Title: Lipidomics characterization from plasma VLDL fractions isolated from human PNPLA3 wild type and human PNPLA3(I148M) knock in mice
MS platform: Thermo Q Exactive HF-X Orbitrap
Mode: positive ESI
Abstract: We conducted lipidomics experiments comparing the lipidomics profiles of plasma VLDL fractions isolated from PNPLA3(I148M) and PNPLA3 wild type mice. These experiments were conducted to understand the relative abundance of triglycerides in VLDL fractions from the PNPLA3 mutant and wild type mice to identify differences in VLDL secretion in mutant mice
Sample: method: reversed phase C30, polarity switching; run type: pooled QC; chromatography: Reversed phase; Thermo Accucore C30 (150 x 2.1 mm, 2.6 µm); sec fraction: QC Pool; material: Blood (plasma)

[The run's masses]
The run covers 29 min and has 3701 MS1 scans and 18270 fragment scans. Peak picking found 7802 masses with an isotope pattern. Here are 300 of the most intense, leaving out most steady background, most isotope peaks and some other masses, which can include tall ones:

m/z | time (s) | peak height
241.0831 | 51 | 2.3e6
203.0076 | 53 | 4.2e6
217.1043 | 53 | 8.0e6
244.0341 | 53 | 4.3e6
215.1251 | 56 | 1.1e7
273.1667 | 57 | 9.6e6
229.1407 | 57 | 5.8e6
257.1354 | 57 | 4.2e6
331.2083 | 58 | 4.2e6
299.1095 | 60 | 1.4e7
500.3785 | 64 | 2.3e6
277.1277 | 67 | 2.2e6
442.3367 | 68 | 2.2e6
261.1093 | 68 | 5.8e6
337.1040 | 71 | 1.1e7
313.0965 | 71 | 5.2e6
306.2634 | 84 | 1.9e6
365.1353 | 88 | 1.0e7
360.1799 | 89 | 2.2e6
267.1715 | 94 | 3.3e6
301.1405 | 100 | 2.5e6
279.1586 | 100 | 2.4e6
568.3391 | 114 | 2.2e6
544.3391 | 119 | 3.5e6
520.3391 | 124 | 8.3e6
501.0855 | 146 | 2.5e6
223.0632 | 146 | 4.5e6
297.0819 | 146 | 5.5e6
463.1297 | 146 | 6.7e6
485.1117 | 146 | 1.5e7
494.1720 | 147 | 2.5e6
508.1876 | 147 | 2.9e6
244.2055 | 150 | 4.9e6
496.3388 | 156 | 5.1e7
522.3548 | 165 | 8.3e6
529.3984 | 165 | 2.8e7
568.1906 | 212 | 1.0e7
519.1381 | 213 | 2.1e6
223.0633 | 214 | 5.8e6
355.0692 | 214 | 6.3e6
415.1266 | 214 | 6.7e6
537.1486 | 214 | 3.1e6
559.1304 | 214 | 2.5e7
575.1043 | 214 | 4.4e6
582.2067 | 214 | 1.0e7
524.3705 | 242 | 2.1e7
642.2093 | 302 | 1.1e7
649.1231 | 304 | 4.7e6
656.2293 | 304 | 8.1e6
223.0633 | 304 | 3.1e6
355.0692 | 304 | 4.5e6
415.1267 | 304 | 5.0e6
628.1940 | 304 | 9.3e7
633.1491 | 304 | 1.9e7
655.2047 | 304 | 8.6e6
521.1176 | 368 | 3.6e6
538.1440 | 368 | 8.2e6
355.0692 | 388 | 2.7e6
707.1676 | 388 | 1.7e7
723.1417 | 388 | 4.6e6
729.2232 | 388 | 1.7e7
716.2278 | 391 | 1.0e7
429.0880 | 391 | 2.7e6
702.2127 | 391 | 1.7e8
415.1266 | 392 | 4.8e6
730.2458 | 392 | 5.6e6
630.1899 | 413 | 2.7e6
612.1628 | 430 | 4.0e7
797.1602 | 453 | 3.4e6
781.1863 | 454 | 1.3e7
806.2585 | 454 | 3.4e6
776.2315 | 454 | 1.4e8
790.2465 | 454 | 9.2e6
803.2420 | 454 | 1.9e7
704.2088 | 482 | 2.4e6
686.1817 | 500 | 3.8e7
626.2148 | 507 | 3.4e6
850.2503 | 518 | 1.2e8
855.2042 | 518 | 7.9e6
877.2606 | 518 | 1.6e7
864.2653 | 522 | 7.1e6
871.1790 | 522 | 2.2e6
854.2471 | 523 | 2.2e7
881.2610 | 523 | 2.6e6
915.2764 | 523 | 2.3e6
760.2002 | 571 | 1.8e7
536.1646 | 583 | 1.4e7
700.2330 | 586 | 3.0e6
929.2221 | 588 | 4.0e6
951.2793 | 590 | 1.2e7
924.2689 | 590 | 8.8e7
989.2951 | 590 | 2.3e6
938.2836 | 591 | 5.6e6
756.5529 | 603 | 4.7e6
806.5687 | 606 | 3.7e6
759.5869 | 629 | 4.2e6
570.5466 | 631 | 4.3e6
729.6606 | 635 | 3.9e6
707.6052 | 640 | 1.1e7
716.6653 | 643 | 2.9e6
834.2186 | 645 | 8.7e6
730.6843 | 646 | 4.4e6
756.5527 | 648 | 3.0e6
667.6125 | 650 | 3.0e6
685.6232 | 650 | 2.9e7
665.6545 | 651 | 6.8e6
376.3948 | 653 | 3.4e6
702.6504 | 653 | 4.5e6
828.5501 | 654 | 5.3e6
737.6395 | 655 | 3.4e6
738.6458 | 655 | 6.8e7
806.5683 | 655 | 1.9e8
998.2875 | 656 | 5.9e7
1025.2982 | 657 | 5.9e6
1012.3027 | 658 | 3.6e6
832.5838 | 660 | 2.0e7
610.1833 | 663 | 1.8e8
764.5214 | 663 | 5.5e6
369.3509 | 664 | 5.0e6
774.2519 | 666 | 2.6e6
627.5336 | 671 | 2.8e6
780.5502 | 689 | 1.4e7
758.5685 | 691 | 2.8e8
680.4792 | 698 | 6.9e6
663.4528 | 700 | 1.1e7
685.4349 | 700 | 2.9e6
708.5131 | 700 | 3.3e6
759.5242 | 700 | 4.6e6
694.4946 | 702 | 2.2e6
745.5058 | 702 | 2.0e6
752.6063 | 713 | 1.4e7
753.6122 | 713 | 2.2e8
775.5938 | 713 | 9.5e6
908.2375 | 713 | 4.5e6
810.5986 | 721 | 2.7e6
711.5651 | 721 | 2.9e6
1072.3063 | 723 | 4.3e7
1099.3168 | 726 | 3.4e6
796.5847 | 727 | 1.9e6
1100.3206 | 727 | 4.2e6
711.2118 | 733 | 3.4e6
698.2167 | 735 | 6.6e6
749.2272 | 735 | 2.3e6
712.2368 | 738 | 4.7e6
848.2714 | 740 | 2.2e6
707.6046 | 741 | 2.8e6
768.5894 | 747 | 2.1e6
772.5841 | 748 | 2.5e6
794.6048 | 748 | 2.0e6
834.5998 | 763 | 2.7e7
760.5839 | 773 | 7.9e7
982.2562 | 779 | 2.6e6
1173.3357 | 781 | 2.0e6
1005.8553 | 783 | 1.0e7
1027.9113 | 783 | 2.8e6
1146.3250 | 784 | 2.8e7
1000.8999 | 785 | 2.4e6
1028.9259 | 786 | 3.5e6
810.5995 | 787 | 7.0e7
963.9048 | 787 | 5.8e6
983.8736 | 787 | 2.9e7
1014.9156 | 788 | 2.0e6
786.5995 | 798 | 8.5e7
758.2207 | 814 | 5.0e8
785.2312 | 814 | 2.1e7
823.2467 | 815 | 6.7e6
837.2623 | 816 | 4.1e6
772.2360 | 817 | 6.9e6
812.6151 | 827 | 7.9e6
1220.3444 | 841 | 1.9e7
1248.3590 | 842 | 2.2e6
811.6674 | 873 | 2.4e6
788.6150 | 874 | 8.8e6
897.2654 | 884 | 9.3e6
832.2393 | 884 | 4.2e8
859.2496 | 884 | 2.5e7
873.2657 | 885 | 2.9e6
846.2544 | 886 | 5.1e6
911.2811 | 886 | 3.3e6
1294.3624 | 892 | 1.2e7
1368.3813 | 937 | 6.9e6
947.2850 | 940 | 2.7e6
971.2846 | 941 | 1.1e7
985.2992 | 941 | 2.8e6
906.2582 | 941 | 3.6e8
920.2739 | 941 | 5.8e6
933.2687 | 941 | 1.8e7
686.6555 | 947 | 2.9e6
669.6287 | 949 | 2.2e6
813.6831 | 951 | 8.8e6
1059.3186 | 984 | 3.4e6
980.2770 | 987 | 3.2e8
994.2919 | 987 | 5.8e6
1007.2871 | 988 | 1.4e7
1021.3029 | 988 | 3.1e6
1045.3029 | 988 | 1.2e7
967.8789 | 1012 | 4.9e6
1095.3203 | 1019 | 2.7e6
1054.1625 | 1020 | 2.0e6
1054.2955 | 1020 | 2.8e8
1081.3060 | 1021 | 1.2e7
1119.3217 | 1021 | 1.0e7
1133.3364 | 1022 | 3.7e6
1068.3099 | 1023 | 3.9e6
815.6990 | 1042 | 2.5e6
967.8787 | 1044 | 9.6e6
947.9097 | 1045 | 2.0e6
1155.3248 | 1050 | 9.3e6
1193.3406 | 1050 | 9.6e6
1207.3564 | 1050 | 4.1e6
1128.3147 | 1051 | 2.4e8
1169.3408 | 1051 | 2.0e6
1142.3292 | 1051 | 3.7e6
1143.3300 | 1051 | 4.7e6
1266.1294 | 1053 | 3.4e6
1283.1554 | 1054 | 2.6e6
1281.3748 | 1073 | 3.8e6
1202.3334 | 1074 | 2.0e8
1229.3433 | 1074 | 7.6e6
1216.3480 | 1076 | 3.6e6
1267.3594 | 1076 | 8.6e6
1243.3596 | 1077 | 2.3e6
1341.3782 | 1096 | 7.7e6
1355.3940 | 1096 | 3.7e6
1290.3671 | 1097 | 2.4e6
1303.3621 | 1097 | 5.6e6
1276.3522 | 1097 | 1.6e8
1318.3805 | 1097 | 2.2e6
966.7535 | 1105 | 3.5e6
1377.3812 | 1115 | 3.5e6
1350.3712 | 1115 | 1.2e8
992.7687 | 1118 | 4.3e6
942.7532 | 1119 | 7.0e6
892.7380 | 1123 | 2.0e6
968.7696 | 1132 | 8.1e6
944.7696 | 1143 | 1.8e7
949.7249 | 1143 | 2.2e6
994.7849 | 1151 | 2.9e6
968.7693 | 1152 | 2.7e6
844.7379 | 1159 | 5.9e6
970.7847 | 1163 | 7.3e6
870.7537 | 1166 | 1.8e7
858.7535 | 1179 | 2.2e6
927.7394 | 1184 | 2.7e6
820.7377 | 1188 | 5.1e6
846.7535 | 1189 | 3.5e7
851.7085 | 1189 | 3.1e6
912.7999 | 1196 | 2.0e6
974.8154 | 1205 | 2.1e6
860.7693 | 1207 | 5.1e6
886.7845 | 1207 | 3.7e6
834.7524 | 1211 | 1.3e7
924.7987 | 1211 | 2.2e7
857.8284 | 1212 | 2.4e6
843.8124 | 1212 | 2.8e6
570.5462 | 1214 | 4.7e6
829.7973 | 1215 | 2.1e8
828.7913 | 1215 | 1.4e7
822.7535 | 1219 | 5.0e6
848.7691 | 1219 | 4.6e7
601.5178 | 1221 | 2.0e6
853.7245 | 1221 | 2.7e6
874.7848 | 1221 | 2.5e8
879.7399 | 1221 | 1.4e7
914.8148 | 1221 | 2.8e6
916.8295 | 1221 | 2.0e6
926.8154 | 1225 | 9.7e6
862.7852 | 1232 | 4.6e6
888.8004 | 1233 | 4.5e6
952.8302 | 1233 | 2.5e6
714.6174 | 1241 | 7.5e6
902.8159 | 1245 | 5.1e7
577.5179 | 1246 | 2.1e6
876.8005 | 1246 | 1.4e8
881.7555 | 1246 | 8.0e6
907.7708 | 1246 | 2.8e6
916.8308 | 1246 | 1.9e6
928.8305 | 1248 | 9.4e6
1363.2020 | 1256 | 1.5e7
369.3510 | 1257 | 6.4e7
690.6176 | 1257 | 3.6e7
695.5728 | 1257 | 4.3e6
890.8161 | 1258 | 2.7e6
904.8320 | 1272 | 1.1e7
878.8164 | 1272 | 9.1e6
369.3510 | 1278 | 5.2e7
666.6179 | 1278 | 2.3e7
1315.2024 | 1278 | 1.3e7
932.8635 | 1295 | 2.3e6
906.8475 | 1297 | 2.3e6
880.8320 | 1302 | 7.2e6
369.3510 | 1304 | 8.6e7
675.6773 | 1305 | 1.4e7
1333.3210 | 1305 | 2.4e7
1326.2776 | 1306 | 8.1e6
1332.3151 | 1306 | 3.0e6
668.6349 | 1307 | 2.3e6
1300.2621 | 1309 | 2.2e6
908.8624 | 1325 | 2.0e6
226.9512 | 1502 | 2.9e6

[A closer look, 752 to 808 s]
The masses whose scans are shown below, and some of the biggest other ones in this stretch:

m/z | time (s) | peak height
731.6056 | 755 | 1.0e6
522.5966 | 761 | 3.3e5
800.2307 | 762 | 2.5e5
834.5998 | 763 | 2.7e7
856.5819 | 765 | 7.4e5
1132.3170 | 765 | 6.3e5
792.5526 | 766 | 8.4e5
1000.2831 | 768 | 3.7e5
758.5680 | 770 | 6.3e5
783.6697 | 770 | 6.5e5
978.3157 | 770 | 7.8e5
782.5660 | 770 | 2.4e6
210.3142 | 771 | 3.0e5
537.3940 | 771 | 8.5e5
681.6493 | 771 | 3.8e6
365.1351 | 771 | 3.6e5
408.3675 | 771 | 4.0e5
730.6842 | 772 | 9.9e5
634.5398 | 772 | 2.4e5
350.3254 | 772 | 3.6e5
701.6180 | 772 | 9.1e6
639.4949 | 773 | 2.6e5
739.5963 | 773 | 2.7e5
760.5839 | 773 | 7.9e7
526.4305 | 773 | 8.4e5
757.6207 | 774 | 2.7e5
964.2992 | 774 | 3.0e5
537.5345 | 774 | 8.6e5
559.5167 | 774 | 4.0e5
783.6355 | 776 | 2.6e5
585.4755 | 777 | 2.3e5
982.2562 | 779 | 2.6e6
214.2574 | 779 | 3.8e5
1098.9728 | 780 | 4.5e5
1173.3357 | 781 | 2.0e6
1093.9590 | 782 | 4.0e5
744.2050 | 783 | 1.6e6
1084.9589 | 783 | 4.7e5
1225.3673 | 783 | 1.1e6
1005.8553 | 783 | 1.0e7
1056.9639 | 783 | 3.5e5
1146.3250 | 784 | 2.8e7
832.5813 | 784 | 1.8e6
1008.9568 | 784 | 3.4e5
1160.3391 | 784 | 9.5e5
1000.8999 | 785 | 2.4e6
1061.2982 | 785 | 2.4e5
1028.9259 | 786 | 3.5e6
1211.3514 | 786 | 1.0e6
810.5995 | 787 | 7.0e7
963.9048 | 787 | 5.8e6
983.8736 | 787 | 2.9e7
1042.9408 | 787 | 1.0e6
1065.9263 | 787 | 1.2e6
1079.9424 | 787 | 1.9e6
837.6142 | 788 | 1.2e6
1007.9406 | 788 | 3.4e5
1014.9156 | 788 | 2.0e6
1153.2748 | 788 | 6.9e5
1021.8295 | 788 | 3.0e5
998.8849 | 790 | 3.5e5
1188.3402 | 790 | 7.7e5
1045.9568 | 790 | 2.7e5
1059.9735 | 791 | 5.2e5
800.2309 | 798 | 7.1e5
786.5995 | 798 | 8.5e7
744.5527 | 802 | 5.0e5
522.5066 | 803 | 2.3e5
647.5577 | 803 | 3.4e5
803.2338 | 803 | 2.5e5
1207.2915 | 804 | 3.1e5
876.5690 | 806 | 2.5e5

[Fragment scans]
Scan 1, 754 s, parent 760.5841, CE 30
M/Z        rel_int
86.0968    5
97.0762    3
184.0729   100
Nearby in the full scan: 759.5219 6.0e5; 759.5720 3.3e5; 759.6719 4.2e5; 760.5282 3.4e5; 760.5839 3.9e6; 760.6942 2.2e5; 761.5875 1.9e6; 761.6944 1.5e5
[M+H]+ of PC 34:1, C42H82NO8P (rule-based lipid annotation).
Peaks:
- 184.0729 = C5H15NO4P+
- 86.0968 = C5H12N+

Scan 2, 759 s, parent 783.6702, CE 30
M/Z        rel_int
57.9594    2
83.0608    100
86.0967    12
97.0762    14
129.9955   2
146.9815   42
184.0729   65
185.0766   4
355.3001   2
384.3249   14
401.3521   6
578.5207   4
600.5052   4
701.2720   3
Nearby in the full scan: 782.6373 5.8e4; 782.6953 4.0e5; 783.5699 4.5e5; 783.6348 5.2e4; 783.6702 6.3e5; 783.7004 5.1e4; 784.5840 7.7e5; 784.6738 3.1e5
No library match. Formula: undetermined. By mass alone: 97.0762 C5H9N2+, 86.0967 C5H12N+, 83.0608 C4H7N2+.

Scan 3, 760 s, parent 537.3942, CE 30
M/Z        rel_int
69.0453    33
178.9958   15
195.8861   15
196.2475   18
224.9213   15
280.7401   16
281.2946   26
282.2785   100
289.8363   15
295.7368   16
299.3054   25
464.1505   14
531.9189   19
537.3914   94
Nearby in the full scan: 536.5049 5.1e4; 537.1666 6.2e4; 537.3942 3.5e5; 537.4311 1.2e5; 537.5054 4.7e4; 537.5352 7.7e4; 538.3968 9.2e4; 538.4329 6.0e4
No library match. Candidate ion formulas, none certain: C26H58N4O3PS+ 0.20. By mass alone: 69.0453 C3H5N2+.

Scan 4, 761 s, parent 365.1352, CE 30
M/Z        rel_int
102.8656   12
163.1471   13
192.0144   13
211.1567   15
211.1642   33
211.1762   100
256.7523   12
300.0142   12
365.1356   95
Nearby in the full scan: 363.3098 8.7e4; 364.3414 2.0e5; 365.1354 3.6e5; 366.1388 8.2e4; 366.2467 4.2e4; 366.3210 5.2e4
Tentative composition C20H22NaO5+. Another ion of the same compound would help confirm this. Much of the strong signal is not assigned to this ion.

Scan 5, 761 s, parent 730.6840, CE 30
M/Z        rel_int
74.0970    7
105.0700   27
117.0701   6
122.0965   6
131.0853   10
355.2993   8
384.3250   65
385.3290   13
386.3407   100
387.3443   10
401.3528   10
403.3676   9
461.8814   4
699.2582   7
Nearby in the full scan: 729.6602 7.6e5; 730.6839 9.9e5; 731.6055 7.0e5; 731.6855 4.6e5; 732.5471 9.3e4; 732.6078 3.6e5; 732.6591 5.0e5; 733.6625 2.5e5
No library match. Candidate ion formulas, none certain: C44H93NO4P+ 0.17. By mass alone: 131.0853 C10H11+, 122.0965 C8H12N+, 117.0701 C9H9+, 105.0700 C8H9+, 74.0970 C4H12N+.

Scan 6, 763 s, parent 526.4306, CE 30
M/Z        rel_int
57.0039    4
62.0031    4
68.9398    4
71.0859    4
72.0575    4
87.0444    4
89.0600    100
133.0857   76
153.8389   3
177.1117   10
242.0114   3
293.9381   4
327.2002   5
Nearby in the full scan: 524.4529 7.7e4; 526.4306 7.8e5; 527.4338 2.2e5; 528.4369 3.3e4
Ion C27H60NO8+, likely [M+NH4]+ of C27H56O8; structure open. Confidence 0.96. Likely class: Organooxygen compounds.
Peaks:
- 87.0444 = C4H7O2+
- 71.0859 = C5H11+
Chance of each structure for C27H56O8 [M+NH4]+:
- CCCCCCCCCCCCCOCCOCCOCCOCCOCCOCCOCCO 0.19
- CCCCCCCCCCCC(C)OCCOCCOCCOCCOCCOCCOCCO (in silico) 0.10
- other 0.71

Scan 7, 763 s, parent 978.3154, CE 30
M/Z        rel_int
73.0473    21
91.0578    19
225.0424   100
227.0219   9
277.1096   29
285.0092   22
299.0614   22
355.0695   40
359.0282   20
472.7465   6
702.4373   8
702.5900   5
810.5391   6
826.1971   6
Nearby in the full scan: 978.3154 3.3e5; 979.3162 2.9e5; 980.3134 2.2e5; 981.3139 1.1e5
Likely siloxane background ion. Confidence 0.95.

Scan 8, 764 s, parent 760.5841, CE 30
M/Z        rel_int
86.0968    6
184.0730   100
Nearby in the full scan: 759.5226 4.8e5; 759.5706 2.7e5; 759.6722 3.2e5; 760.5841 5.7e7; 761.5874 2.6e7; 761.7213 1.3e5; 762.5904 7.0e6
Fragments are those of a phosphatidylcholine. Mass fits PC 34:1, C42H82NO8P, as [M+H]+.
Peaks:
- 184.0730 = C5H15NO4P+
- 86.0968 = C5H12N+

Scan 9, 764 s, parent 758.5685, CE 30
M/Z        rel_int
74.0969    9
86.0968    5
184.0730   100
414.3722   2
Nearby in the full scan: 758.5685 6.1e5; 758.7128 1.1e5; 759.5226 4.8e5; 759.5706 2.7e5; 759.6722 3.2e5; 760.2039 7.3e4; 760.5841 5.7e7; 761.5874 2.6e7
Fragments are those of a phosphatidylcholine. Mass fits PC 34:2, C42H80NO8P, as [M+H]+.
Peaks:
- 184.0730 = C5H15NO4P+
- 86.0968 = C5H12N+
- 74.0969 = C4H12N+

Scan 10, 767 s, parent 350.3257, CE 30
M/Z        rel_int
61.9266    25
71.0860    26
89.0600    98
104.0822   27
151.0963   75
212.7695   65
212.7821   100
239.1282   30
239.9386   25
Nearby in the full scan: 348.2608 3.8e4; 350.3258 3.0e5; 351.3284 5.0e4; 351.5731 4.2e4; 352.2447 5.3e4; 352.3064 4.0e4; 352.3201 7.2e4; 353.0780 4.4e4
Tentative composition C19H44NO4+. Much of the strong signal is not assigned to this ion.

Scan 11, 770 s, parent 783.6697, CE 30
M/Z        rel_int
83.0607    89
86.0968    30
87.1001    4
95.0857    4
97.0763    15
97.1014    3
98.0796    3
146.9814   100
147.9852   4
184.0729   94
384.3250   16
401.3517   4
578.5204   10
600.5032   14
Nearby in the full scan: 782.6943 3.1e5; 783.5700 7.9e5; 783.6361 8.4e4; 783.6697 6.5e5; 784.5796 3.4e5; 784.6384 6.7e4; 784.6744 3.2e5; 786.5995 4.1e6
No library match. Formula: undetermined. By mass alone: 97.0763 C5H9N2+, 86.0968 C5H12N+, 83.0607 C4H7N2+. The spectrum may be mixed.

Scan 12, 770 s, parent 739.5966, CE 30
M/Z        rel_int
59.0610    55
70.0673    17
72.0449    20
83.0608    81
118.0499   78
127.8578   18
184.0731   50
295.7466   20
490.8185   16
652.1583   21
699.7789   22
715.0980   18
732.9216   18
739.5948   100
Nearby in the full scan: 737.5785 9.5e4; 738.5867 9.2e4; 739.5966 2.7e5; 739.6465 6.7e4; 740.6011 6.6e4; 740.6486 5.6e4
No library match. Formula: undetermined. By mass alone: 118.0499 C4H8NO3+, 83.0608 C4H7N2+, 72.0449 C3H6NO+.

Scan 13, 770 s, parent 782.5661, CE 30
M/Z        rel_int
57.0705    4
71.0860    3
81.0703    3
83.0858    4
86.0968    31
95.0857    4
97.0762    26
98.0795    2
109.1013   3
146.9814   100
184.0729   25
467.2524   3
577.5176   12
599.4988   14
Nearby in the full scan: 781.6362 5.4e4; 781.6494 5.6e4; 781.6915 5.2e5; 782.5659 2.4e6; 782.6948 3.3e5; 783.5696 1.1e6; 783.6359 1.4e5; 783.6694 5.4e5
This mass peaks at the same time as that of scan 1, and together they fit one molecule, C42H82NO8P, as [M+H]+ there and [M+Na]+ here. The ion is then C42H82NNaO8P+.
Peaks:
- 577.5176 = C35H70NaO4+
- 146.9814 = C2H5NaO4P+
- 86.0968 = C5H12N+

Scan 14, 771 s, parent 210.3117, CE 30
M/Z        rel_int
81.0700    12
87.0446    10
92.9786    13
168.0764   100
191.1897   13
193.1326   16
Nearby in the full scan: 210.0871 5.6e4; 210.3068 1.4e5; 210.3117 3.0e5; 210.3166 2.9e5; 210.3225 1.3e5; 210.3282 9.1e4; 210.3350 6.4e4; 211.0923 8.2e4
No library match. Formula: undetermined. The spectrum may be mixed.

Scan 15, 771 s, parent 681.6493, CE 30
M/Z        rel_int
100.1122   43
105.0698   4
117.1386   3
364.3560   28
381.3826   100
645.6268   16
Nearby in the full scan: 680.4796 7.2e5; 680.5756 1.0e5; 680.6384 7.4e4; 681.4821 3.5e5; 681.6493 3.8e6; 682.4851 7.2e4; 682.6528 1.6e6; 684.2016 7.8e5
The ion is C42H85N2O4+.

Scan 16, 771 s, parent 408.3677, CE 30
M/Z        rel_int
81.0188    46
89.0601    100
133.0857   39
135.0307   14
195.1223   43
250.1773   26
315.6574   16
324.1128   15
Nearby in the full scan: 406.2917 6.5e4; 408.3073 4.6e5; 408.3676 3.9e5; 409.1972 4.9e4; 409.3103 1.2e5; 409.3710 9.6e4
Ion C22H50NO5+, likely [M+NH4]+ of C22H46O5; structure open. Confidence 0.76. Likely class: Organooxygen compounds. The spectrum may be mixed.
Peaks:
- 195.1223 = C8H19O5+
Chance of each structure for C22H46O5 [M+NH4]+:
- 2-[2-[2-(2-tetradecoxyethoxy)ethoxy]ethoxy]ethanol, CCCCCCCCCCCCCCOCCOCCOCCOCCO 0.14
- CCCCCCCCCCCCC(C)OCCOCCOCCOCCO (in silico) 0.03
- other 0.83

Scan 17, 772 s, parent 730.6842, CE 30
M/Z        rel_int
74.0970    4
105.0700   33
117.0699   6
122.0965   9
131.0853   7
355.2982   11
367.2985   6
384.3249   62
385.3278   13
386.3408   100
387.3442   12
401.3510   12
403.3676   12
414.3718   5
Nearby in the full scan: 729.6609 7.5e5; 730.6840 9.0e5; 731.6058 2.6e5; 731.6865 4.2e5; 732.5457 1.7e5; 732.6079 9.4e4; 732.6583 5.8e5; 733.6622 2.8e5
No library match. Formula: undetermined. By mass alone: 131.0853 C10H11+, 122.0965 C8H12N+, 117.0699 C9H9+, 105.0700 C8H9+.

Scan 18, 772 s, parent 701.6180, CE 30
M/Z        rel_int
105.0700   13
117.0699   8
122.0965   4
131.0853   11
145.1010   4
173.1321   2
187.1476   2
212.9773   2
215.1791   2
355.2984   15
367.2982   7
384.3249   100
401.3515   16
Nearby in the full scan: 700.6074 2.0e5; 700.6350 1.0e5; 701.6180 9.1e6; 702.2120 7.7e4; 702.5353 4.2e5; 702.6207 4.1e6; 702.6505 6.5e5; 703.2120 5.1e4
Tentative composition C44H81N2O4+. Confidence 0.67. Likely class: Fatty Acyls.
Peaks:
- 131.0853 = C10H11+
- 117.0699 = C9H9+
- 105.0700 = C8H9+
Chance of each structure for C44H80N2O4 [M+H]+:
- CCCCCCC(O)CCCCCCCCCCC(=O)NCc1cccc(CNC(=O)CCCCCCCCCCC(O)CCCCCC)c1 0.51
- other 0.49

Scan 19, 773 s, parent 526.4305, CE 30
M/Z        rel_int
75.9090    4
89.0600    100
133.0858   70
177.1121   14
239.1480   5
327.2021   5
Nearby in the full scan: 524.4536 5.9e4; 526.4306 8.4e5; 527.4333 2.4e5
Ion C27H60NO8+, likely [M+NH4]+ of C27H56O8; structure open. Confidence 0.98. Likely class: Organooxygen compounds.
Peaks:
- 327.2021 = C14H31O8+
Chance of each structure for C27H56O8 [M+NH4]+:
- CCCCCCCCCCCCCOCCOCCOCCOCCOCCOCCOCCO 0.19
- CCCCCCCCCCCC(C)OCCOCCOCCOCCOCCOCCOCCO (in silico) 0.10
- other 0.71

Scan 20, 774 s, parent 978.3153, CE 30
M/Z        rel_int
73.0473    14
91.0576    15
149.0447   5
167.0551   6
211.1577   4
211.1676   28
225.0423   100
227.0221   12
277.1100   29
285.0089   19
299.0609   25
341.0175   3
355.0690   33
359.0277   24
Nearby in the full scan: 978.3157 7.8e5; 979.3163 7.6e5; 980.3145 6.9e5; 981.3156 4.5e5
Likely siloxane background ion. Confidence 0.95.

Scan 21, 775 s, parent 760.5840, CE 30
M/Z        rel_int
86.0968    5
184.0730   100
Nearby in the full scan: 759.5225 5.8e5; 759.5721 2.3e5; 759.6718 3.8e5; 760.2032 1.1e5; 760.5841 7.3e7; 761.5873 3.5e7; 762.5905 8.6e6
Lipid: PC 34:1 (C42H82NO8P, [M+H]+). Sum composition; the individual chains are not resolved.
Peaks:
- 184.0730 = C5H15NO4P+
- 86.0968 = C5H12N+

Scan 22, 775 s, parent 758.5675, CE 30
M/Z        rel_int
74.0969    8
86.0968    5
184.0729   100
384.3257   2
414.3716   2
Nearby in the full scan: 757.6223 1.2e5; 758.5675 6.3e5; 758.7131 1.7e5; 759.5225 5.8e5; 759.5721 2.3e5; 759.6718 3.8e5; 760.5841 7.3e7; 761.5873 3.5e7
phosphatidylcholine; PC 34:2; C42H80NO8P; [M+H]+.
Peaks:
- 184.0729 = C5H15NO4P+
- 86.0968 = C5H12N+
- 74.0969 = C4H12N+

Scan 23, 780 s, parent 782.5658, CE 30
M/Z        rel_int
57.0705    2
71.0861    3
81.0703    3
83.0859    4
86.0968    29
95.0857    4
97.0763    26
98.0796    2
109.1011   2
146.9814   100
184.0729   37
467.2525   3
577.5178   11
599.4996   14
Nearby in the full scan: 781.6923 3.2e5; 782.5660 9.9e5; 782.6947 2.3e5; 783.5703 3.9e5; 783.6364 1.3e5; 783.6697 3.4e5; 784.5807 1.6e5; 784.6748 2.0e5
This mass peaks at the same time as that of scan 1, and together they fit one molecule, C42H82NO8P, as [M+H]+ there and [M+Na]+ here. [M+Na]+ of PC 34:1, C42H82NO8P. Confidence 0.90.
Peaks:
- 146.9814 = C2H5NaO4P+
- 95.0857 = C7H11+
- 86.0968 = C5H12N+

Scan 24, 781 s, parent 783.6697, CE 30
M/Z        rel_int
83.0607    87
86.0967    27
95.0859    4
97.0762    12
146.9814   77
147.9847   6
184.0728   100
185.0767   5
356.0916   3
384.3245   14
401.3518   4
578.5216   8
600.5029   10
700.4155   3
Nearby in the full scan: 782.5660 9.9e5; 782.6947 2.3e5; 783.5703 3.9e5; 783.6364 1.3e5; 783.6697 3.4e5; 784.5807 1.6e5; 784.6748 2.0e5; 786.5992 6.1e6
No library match. Formula: undetermined. By mass alone: 97.0762 C5H9N2+, 86.0967 C5H12N+, 83.0607 C4H7N2+. The spectrum may be mixed.

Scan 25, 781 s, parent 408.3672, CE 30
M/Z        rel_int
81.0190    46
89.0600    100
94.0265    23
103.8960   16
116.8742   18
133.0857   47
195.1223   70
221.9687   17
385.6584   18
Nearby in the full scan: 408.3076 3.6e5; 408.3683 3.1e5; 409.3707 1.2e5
Ion C22H50NO5+, likely [M+NH4]+ of C22H46O5; structure open. Confidence 0.78. Likely class: Organooxygen compounds. The spectrum may be mixed.
Peaks:
- 195.1223 = C8H19O5+
Chance of each structure for C22H46O5 [M+NH4]+:
- 2-[2-[2-(2-tetradecoxyethoxy)ethoxy]ethoxy]ethanol, CCCCCCCCCCCCCCOCCOCCOCCOCCO 0.14
- CCCCCCCCCCCCC(C)OCCOCCOCCOCCO (in silico) 0.03
- other 0.83

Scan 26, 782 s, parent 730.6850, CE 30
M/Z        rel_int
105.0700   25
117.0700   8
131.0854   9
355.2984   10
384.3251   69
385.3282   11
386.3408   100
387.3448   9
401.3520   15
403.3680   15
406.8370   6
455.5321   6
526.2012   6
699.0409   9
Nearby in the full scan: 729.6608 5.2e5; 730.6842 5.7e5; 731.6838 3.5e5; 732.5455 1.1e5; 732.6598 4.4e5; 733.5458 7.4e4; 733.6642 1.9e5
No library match. Formula: undetermined. By mass alone: 131.0854 C10H11+, 117.0700 C9H9+, 105.0700 C8H9+.

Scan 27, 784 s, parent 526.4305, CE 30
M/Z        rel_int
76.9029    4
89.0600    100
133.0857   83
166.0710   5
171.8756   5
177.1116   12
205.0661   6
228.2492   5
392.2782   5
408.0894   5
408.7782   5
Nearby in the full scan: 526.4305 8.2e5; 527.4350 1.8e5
Ion C27H60NO8+, likely [M+NH4]+ of C27H56O8; structure open. Confidence 0.94. Likely class: Organooxygen compounds.
Peaks:
- 166.0710 = C5H12NO5+
Chance of each structure for C27H56O8 [M+NH4]+:
- CCCCCCCCCCCCCOCCOCCOCCOCCOCCOCCOCCO 0.19
- CCCCCCCCCCCC(C)OCCOCCOCCOCCOCCOCCOCCO (in silico) 0.10
- other 0.71

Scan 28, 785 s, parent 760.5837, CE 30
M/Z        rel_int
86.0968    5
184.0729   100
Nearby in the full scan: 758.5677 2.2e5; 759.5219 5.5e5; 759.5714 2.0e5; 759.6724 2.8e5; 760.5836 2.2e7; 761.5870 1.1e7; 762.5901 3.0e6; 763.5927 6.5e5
Ion C42H83NO8P+, likely [M+H]+ of C42H82NO8P; structure open. Confidence 0.94. Likely class: Glycerophospholipids.
Peaks:
- 184.0729 = C5H15NO4P+
- 86.0968 = C5H12N+

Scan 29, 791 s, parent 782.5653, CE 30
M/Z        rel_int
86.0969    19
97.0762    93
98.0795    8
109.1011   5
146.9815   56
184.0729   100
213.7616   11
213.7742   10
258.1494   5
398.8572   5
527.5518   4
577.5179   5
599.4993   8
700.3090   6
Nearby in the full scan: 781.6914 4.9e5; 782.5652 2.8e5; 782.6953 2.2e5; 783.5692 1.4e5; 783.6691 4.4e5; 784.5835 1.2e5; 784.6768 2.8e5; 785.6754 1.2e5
This mass peaks at the same time as that of scan 1, and the two masses fit one molecule, C42H82NO8P, as [M+H]+ there and [M+Na]+ here. That would make the ion C42H82NNaO8P+.
Peaks:
- 258.1494 = C16H20NO2+
- 146.9815 = C2H5NaO4P+
- 109.1011 = C8H13+
- 86.0969 = C5H12N+

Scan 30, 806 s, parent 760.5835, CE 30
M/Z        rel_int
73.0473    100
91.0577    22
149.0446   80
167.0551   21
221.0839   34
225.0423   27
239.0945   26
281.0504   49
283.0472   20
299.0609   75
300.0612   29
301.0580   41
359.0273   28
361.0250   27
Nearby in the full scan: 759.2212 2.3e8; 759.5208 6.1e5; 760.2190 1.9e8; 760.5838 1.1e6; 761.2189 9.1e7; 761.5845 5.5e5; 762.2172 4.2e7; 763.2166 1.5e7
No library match. Formula: undetermined. By mass alone: 149.0446 C5H9O5+. The spectrum may be mixed.

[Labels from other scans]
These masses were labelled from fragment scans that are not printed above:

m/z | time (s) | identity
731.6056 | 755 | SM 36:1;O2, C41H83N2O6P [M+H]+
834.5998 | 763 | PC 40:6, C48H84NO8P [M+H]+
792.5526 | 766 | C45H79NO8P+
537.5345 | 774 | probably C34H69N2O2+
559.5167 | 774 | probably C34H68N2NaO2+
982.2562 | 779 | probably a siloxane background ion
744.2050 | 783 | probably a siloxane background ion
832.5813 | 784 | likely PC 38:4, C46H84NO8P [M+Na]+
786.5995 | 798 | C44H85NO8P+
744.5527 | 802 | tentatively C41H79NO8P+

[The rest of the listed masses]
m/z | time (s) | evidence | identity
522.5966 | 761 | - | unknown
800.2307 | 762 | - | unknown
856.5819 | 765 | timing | probably [M+Na]+ of the molecule that gives 834.5998 (PC 40:6)
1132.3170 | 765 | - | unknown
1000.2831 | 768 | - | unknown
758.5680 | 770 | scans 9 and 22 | PC 34:2, C42H80NO8P [M+H]+
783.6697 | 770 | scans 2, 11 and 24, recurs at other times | unknown (perhaps background, or a peak's tail)
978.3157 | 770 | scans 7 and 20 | probably a siloxane background ion
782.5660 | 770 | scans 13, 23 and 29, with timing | probably [M+Na]+ of the molecule that gives 760.5839 (PC 34:1)
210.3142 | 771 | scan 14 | unknown
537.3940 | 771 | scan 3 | unknown
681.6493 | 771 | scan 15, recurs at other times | probably C42H85N2O4+ (perhaps background, or a peak's tail)
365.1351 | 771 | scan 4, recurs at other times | tentatively C20H22NaO5+ (the spectrum may be mixed) (perhaps background, or a peak's tail)
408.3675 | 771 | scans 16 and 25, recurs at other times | probably C22H46O5 [M+NH4]+ (the spectrum may be mixed) (perhaps background, or a peak's tail)
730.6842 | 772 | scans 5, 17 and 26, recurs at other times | unknown (perhaps background, or a peak's tail)
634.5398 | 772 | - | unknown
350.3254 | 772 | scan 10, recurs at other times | tentatively C19H44NO4+ (the spectrum may be mixed) (perhaps background, or a peak's tail)
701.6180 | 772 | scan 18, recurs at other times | tentatively C44H81N2O4+ (perhaps background, or a peak's tail)
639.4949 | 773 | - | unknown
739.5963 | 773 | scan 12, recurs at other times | unknown (perhaps background, or a peak's tail)
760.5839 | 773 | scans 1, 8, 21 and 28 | PC 34:1, C42H82NO8P [M+H]+
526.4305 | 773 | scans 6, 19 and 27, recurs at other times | probably C27H56O8 [M+NH4]+ (perhaps background, or a peak's tail)
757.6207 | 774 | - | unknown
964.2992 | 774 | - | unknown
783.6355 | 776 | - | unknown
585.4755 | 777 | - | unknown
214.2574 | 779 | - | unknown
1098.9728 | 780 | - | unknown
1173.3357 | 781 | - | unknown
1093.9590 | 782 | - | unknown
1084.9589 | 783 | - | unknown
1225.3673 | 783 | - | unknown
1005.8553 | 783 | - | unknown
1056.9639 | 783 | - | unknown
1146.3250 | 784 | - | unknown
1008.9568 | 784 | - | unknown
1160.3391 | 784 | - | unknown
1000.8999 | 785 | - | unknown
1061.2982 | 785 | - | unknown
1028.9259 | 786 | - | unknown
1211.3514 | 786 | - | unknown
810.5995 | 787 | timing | probably [M+H]+ of the molecule that gives 832.5813 (likely PC 38:4)
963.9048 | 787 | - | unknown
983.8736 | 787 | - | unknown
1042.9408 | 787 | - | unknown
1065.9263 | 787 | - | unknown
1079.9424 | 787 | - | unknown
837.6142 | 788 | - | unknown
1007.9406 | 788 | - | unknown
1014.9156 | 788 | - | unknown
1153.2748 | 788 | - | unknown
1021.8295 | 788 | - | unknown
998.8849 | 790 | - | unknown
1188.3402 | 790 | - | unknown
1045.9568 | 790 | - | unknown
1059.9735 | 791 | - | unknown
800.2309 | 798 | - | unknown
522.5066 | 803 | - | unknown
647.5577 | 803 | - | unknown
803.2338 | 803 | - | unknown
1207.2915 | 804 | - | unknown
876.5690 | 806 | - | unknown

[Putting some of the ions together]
- At 763 s, 2 masses probably come from one molecule, PC 40:6 (C48H84NO8P): 834.5998 [M+H]+ and 856.5819 [M+Na]+.
- At 773 s, 2 masses probably come from one molecule, PC 34:1 (C42H82NO8P): 760.5839 [M+H]+ and 782.5660 [M+Na]+.
- At 784 s, 2 masses probably come from one molecule, likely PC 38:4 (C46H84NO8P): 832.5813 [M+Na]+ and 810.5995 [M+H]+.